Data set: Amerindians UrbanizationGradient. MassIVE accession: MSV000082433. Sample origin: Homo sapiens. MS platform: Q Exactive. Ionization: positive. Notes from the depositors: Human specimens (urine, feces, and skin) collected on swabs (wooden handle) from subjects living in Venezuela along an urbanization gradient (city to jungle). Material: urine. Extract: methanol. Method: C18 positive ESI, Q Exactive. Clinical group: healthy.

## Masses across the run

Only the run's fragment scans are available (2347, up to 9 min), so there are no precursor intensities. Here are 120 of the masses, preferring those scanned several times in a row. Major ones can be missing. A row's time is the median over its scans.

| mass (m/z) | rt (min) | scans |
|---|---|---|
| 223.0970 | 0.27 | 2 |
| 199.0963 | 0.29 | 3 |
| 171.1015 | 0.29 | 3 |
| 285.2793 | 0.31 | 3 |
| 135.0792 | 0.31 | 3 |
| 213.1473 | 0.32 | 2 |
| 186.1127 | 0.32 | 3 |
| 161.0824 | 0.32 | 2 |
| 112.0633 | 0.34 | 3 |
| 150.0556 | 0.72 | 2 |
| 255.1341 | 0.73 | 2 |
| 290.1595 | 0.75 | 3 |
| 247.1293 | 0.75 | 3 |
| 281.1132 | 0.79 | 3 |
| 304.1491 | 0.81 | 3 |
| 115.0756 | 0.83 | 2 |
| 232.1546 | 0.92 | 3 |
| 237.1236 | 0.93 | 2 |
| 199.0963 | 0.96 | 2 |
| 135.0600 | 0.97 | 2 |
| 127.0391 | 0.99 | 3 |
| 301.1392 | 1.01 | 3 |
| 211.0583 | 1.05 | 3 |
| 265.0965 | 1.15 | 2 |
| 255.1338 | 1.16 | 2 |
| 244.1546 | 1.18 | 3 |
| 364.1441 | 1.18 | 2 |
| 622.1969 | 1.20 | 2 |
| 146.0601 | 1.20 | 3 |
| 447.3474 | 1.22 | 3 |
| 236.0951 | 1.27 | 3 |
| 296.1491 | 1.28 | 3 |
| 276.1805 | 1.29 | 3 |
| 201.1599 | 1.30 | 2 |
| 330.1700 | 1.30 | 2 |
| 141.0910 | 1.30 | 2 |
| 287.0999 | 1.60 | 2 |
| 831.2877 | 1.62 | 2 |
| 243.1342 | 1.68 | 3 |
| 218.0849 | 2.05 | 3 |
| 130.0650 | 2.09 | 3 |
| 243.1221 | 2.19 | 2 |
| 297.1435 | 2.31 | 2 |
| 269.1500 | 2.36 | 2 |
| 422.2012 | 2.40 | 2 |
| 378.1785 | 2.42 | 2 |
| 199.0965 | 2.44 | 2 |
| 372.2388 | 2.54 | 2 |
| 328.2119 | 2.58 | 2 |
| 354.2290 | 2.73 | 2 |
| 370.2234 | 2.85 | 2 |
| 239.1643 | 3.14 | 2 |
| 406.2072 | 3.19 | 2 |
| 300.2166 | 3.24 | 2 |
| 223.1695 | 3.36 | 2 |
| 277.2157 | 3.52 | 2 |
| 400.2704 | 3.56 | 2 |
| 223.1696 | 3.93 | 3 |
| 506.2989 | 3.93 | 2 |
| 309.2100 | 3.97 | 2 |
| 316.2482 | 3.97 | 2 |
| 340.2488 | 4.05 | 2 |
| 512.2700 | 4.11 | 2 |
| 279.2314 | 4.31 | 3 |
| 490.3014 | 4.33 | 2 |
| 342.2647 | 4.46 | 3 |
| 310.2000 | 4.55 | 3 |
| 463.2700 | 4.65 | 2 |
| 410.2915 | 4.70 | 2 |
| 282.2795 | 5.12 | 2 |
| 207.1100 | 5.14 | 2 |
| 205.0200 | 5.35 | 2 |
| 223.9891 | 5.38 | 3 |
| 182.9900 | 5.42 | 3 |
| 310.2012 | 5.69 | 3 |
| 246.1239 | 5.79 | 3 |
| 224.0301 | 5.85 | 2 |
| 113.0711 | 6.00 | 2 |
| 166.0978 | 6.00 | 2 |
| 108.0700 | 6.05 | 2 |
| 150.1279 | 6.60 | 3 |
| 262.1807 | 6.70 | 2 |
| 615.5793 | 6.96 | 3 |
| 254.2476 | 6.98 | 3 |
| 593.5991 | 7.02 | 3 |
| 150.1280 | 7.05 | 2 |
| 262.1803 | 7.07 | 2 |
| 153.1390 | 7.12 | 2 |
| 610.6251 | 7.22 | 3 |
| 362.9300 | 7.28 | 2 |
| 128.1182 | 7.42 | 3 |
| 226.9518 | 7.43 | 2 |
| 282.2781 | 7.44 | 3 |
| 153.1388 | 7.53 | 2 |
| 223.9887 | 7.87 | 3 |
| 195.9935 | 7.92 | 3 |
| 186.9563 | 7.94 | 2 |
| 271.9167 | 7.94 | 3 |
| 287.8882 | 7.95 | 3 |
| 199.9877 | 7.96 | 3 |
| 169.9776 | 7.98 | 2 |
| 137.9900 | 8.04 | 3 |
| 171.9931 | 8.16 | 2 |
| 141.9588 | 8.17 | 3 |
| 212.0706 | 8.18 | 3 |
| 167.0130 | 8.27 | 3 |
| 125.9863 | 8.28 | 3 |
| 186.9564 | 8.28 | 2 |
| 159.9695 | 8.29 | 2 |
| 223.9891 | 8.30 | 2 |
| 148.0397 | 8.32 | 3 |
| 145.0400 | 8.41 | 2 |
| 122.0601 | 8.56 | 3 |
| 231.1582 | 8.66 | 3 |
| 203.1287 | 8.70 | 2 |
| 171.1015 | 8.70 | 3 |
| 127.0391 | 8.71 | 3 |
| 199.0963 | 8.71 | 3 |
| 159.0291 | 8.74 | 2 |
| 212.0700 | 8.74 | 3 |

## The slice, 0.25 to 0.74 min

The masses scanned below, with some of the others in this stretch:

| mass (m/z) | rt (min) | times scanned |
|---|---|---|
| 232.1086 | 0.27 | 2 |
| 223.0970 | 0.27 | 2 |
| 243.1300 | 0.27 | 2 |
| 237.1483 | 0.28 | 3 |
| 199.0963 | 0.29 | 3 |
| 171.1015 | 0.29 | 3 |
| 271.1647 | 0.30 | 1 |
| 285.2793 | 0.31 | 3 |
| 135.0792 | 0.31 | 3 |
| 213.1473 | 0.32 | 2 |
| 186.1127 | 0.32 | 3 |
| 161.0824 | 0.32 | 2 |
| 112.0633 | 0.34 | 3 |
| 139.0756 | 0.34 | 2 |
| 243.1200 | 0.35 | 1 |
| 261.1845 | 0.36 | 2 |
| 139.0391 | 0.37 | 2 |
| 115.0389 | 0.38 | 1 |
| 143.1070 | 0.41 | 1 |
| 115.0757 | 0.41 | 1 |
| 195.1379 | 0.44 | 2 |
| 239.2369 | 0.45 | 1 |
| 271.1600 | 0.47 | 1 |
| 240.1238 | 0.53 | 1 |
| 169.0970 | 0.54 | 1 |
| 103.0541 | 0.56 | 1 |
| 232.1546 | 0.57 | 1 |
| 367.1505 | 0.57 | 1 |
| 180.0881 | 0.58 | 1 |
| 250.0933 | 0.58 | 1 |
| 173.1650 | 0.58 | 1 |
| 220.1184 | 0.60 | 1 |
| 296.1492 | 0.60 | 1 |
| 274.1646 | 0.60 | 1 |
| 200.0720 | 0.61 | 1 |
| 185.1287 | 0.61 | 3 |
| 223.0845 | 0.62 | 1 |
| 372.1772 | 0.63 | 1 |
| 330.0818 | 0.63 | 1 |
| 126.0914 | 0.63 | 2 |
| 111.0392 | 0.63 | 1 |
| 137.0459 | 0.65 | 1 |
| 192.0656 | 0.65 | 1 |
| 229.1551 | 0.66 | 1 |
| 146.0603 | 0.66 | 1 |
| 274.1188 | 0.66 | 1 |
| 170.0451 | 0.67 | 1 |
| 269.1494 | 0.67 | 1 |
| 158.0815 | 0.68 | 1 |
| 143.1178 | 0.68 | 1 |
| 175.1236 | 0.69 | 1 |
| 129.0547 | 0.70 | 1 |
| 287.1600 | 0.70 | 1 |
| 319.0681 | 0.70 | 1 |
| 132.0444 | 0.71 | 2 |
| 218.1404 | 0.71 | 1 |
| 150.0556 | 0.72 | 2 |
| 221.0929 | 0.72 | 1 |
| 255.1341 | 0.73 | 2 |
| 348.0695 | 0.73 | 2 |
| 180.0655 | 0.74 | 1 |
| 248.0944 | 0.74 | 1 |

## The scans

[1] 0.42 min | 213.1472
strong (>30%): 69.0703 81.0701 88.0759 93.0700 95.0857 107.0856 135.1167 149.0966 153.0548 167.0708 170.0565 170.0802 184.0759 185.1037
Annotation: Small ions: 135.1167 C10H15+, 107.0856 C8H11+, 95.0857 C7H11+, 93.0700 C7H9+, 81.0701 C6H9+, 69.0703 C5H9+.

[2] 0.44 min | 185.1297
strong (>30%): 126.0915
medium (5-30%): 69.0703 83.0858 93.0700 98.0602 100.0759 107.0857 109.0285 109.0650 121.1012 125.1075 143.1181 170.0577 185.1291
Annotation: Likely formula C9H16N2O2 ([M+H]+, ion C9H17N2O2+).
Fragment ions: 69.0703: C5H9+ | 83.0858: C6H11+ | 93.0700: C7H9+ | 98.0602: C5H8NO+ | 100.0759: C5H10NO+ | 107.0857: C8H11+ | 109.0650: C7H9O+ | 125.1075: C7H13N2+ | 126.0915: C7H12NO+ | 143.1181: C7H15N2O+ | 185.1291: C9H17N2O2+ (precursor)
Ranked candidates for C9H16N2O2 [M+H]+: N-[3-(2-oxopyrrolidin-1-yl)propyl]acetamide, CC(=O)NCCCN1CCCC1=O 0.36 | other 0.64

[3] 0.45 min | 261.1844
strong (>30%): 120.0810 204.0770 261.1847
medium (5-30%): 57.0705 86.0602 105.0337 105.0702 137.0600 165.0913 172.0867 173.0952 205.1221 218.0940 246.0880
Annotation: Neutral losses: C4H8 to 205.1221. Small ions: 105.0702 C8H9+, 57.0705 C4H9+.

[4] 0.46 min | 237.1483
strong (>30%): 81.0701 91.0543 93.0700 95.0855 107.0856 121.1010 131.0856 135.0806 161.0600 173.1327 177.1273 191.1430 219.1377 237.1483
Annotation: Neutral losses: H2O to 219.1377, CH2O2 to 191.1430, C2H4O2 to 177.1273, CH2O2 + H2O to 173.1327. Small ions: 173.1327 C13H17+, 131.0856 C10H11+, 121.1010 C9H13+, 107.0856 C8H11+, 95.0855 C7H11+, 93.0700 C7H9+, 91.0543 C7H7+, 81.0701 C6H9+.

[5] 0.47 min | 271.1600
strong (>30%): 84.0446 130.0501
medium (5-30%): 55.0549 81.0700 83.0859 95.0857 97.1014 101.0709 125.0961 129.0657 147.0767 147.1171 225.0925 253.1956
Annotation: Small ions: 101.0709 C4H9N2O+, 84.0446 C4H6NO+, 55.0549 C4H7+.

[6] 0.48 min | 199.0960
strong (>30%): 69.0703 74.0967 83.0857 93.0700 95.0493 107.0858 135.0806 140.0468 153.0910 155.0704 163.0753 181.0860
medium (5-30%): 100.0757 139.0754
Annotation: Likely formula C10H14O4 ([M+H]+, ion C10H15O4+).
Fragment ions: 69.0703: C5H9+ | 83.0857: C6H11+ | 93.0700: C7H9+ | 95.0493: C6H7O+ | 107.0858: C8H11+ | 135.0806: C9H11O+ | 139.0754: C8H11O2+ | 140.0468: C7H8O3+• | 153.0910: C9H13O2+ | 155.0704: C8H11O3+ | 163.0753: C10H11O2+ | 181.0860: C10H13O3+

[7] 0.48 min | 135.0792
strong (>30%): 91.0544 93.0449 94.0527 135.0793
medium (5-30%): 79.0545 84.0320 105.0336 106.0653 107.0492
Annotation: Small ions: 106.0653 C7H8N+, 93.0449 C5H5N2+, 91.0544 C7H7+, 79.0545 C6H7+.

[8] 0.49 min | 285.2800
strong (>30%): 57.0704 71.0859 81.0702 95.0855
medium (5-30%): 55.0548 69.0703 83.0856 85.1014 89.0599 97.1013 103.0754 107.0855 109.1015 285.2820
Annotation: [M+H]+ of C18H36O2; probably stearic acid, CCCCCCCCCCCCCCCCCC(=O)O or a near isomer.
Fragment ions: 55.0548: C4H7+ | 57.0704: C4H9+ | 69.0703: C5H9+ | 71.0859: C5H11+ | 81.0702: C6H9+ | 83.0856: C6H11+ | 85.1014: C6H13+ | 95.0855: C7H11+ | 97.1013: C7H13+ | 103.0754: C5H11O2+ | 107.0855: C8H11+ | 109.1015: C8H13+ | 285.2820: C18H37O2+ (precursor)
Ranked candidates for C18H36O2 [M+H]+: stearic acid, CCCCCCCCCCCCCCCCCC(=O)O 0.27 | ethyl hexadecanoate, CCCCCCCCCCCCCCCC(=O)OCC 0.06 | other 0.67

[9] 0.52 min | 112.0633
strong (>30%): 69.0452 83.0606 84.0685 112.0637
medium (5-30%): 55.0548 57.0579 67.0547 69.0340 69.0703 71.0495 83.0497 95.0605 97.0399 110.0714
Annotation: Neutral losses: CO to 84.0685. Small ions: 97.0399 C4H5N2O+, 95.0605 C5H7N2+, 83.0606 C4H7N2+, 83.0497 C5H7O+, 71.0495 C4H7O+, 69.0452 C3H5N2+, 69.0340 C4H5O+, 67.0547 C5H7+, 55.0548 C4H7+.

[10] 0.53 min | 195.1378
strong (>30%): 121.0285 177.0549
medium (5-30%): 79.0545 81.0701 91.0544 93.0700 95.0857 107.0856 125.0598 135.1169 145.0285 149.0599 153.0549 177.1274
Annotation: The ion is C12H19O2+. Much of the strong signal is not assigned to this ion.

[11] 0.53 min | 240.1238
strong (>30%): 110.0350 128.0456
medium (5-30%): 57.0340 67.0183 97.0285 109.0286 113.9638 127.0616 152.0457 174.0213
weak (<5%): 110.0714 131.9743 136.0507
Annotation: Ion formula probably C12H18NO4+. A better scan would help confirm this.

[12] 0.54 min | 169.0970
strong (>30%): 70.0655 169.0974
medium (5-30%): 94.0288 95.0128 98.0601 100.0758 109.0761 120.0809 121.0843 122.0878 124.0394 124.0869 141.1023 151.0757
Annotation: Likely formula C8H12N2O2 ([M+H]+, ion C8H13N2O2+).
Fragment ions: 70.0655: C4H8N+ | 94.0288: C5H4NO+ | 95.0128: C5H3O2+ | 98.0601: C5H8NO+ | 100.0758: C5H10NO+ | 109.0761: C6H9N2+ | 124.0394: C6H6NO2+ | 141.1023: C7H13N2O+ | 169.0974: C8H13N2O2+ (precursor)
Ranked candidates for C8H12N2O2 [M+H]+: N-(3-aminopropyl)furan-2-carboxamide, NCCCNC(=O)c1ccco1 0.44 | Cyclo(-Ala-Pro), CC1N=C(O)C2CCCN2C1=O 0.15 | other 0.41

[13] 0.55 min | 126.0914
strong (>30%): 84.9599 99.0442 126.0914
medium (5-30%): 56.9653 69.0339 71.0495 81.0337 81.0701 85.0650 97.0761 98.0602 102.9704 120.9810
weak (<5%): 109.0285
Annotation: The ion is C7H12NO+. A better scan would help confirm this. Much of the strong signal is not assigned to this ion.

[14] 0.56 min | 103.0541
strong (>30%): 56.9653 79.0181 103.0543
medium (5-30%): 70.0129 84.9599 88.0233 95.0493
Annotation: Ion formula probably C8H7+. Another ion of the same compound would help confirm this. Much of the strong signal is not assigned to this ion.

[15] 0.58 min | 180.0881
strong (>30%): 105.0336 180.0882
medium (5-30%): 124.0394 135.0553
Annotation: Likely formula C7H9N5O ([M+H]+, ion C7H10N5O+).

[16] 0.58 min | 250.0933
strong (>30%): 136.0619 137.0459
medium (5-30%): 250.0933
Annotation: Likely formula C10H11N5O3 ([M+H]+, ion C10H12N5O3+).
Fragment ions: 136.0619: C5H6N5+ | 137.0459: C5H5N4O+ | 250.0933: C10H12N5O3+ (precursor)
Ranked candidates for C10H11N5O3 [M+H]+: Nc1ncnc2c1ncn2C1OC(CO)C2OC21 0.11 | Nc1ncnc2c1ncn2C1C=C(O)C(CO)O1 (in silico) 0.07 | Nc1ncnc2c1ncn2C1OC(CO)=CC1O 0.06 | 2-(6-aminopurin-9-yl)-5-methylideneoxolane-3,4-diol, C=C1OC(n2cnc3c(N)ncnc32)C(O)C1O 0.03 | other 0.73

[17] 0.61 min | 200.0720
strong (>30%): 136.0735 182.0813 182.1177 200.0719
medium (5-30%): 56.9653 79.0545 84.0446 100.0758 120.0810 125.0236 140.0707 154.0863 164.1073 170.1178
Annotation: The ion is C7H15NNaO2S+. Another ion of the same compound would help confirm this.

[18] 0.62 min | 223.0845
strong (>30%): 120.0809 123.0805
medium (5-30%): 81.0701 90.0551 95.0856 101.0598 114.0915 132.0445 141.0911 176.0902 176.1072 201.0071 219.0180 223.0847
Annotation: Small ions: 120.0809 C8H10N+, 90.0551 C3H8NO2+, 81.0701 C6H9+.

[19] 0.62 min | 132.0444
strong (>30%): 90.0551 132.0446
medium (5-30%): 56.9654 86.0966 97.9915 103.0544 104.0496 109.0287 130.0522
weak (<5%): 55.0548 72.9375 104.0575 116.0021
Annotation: The ion is C8H6NO+. Another ion of the same compound would help confirm this.

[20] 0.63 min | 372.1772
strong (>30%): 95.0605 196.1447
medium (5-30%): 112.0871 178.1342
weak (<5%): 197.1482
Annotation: Ranked ion formulas (unconfirmed): C16H26N3O7+ 0.55. Under C16H26N3O7+: assigned ions: 196.1447 C10H18N3O+, 178.1342 C10H16N3+, 112.0871 C5H10N3+, 95.0605 C5H7N2+. Neutral losses: C6H8O6 to 196.1447.

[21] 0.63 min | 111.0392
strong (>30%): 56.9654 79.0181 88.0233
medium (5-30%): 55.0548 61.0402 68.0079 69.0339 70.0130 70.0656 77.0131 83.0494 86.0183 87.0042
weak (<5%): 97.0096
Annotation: Unknown.

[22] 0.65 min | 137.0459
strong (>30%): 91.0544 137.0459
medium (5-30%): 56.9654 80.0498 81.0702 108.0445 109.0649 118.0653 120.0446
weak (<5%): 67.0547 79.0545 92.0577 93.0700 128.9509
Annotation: Likely formula C5H4N4O ([M+H]+, ion C5H5N4O+).

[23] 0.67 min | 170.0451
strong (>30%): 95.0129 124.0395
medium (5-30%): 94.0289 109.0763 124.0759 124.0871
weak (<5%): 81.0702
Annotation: Likely N-(2-furoyl)glycine, O=C(O)CNC(=O)c1ccco1 (C7H7NO4, [M+H]+). Likely class: Carboxylic acids and derivatives.
Fragment ions: 94.0289: C5H4NO+ | 95.0129: C5H3O2+ from *C(=O)c1ccco1 | 124.0395: C6H6NO2+
Ranked candidates for C7H7NO4 [M+H]+: N-(2-furoyl)glycine, O=C(O)CNC(=O)c1ccco1 0.79 | other 0.21

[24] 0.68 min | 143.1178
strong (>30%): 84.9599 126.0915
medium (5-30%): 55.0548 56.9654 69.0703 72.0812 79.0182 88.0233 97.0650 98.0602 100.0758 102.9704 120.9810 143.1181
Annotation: The ion is C7H15N2O+. A better scan would help confirm this. Much of the strong signal is not assigned to this ion.

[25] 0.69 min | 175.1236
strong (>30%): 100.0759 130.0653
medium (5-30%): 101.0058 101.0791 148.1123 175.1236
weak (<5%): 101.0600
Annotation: The ion is C11H15N2+. A better scan would help confirm this. Much of the strong signal is not assigned to this ion.

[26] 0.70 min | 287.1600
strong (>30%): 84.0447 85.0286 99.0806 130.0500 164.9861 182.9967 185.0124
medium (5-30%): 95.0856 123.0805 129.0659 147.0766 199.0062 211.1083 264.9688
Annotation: Ion formula probably C13H23N2O5+.
Fragment ions: 84.0447: C4H6NO+ | 85.0286: C4H5O2+ | 95.0856: C7H11+ | 99.0806: C6H11O+ | 123.0805: C8H11O+ | 129.0659: C5H9N2O2+ | 130.0500: C5H8NO3+ | 147.0766: C5H11N2O3+ | 211.1083: C10H15N2O3+

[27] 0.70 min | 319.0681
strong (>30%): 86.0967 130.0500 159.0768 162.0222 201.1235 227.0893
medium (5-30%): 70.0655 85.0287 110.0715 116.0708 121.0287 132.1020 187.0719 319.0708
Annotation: Small ions: 159.0768 C6H11N2O3+, 130.0500 C5H8NO3+, 116.0708 C5H10NO2+, 86.0967 C5H12N+, 85.0287 C4H5O2+, 70.0655 C4H8N+.

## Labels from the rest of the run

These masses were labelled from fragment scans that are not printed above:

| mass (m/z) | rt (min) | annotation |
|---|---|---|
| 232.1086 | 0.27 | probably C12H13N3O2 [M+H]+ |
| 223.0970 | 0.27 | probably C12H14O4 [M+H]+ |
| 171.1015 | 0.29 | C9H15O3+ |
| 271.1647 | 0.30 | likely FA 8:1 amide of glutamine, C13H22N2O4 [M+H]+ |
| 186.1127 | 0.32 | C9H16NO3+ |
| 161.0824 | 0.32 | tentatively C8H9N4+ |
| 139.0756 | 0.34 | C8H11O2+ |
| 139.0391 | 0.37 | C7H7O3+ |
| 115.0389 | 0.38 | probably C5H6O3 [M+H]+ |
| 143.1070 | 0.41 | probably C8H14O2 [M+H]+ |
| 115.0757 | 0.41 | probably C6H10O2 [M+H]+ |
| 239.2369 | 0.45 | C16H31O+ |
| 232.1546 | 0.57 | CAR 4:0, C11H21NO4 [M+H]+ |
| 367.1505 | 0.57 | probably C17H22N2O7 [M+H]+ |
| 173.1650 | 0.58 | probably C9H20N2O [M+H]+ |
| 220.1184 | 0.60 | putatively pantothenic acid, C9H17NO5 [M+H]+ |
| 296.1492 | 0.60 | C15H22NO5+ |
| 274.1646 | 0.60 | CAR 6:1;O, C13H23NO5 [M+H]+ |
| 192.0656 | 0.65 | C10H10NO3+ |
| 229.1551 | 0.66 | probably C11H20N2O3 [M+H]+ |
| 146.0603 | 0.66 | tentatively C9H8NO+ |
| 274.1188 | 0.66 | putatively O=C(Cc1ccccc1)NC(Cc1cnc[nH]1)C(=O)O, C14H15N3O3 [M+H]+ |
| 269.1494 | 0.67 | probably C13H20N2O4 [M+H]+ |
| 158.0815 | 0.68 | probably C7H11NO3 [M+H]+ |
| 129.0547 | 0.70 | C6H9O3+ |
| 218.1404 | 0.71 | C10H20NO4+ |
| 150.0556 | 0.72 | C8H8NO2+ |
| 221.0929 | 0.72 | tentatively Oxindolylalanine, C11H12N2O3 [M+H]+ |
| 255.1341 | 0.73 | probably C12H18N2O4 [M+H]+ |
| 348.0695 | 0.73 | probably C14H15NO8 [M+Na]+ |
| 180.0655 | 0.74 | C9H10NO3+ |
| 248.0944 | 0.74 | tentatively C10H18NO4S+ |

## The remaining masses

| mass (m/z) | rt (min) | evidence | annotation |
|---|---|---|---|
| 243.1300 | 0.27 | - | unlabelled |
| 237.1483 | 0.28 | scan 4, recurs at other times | unlabelled (perhaps background, or a peak's tail) |
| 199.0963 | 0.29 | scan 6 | probably C10H14O4 [M+H]+ |
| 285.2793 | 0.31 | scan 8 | likely stearic acid or an isomer, C18H36O2 [M+H]+ |
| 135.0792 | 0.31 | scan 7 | unlabelled |
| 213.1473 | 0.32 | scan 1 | unlabelled |
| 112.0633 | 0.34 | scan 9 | unlabelled |
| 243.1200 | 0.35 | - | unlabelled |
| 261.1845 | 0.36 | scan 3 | unlabelled |
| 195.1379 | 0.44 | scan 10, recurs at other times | probably C12H19O2+ (the spectrum may be mixed) (perhaps background, or a peak's tail) |
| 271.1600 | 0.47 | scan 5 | unlabelled |
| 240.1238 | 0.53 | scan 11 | tentatively C12H18NO4+ |
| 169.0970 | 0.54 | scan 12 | probably C8H12N2O2 [M+H]+ |
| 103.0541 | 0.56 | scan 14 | tentatively C8H7+ (the spectrum may be mixed) |
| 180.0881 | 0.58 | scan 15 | probably C7H9N5O [M+H]+ |
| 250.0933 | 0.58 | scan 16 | probably C10H11N5O3 [M+H]+ |
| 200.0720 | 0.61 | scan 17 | probably C7H15NNaO2S+ |
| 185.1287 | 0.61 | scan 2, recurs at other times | probably C9H16N2O2 [M+H]+ (perhaps background, or a peak's tail) |
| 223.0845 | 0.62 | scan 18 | unlabelled |
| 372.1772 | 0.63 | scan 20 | unlabelled |
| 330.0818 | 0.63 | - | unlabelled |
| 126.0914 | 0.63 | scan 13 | probably C7H12NO+ (the spectrum may be mixed) |
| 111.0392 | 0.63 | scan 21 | unlabelled |
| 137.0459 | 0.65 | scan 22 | probably C5H4N4O [M+H]+ |
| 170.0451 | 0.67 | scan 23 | likely N-(2-furoyl)glycine, C7H7NO4 [M+H]+ |
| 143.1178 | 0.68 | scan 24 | probably C7H15N2O+ (the spectrum may be mixed) |
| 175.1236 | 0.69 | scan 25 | probably C11H15N2+ (the spectrum may be mixed) |
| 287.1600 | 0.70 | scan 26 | tentatively C13H23N2O5+ |
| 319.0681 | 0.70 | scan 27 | unlabelled |
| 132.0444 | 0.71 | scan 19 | probably C8H6NO+ |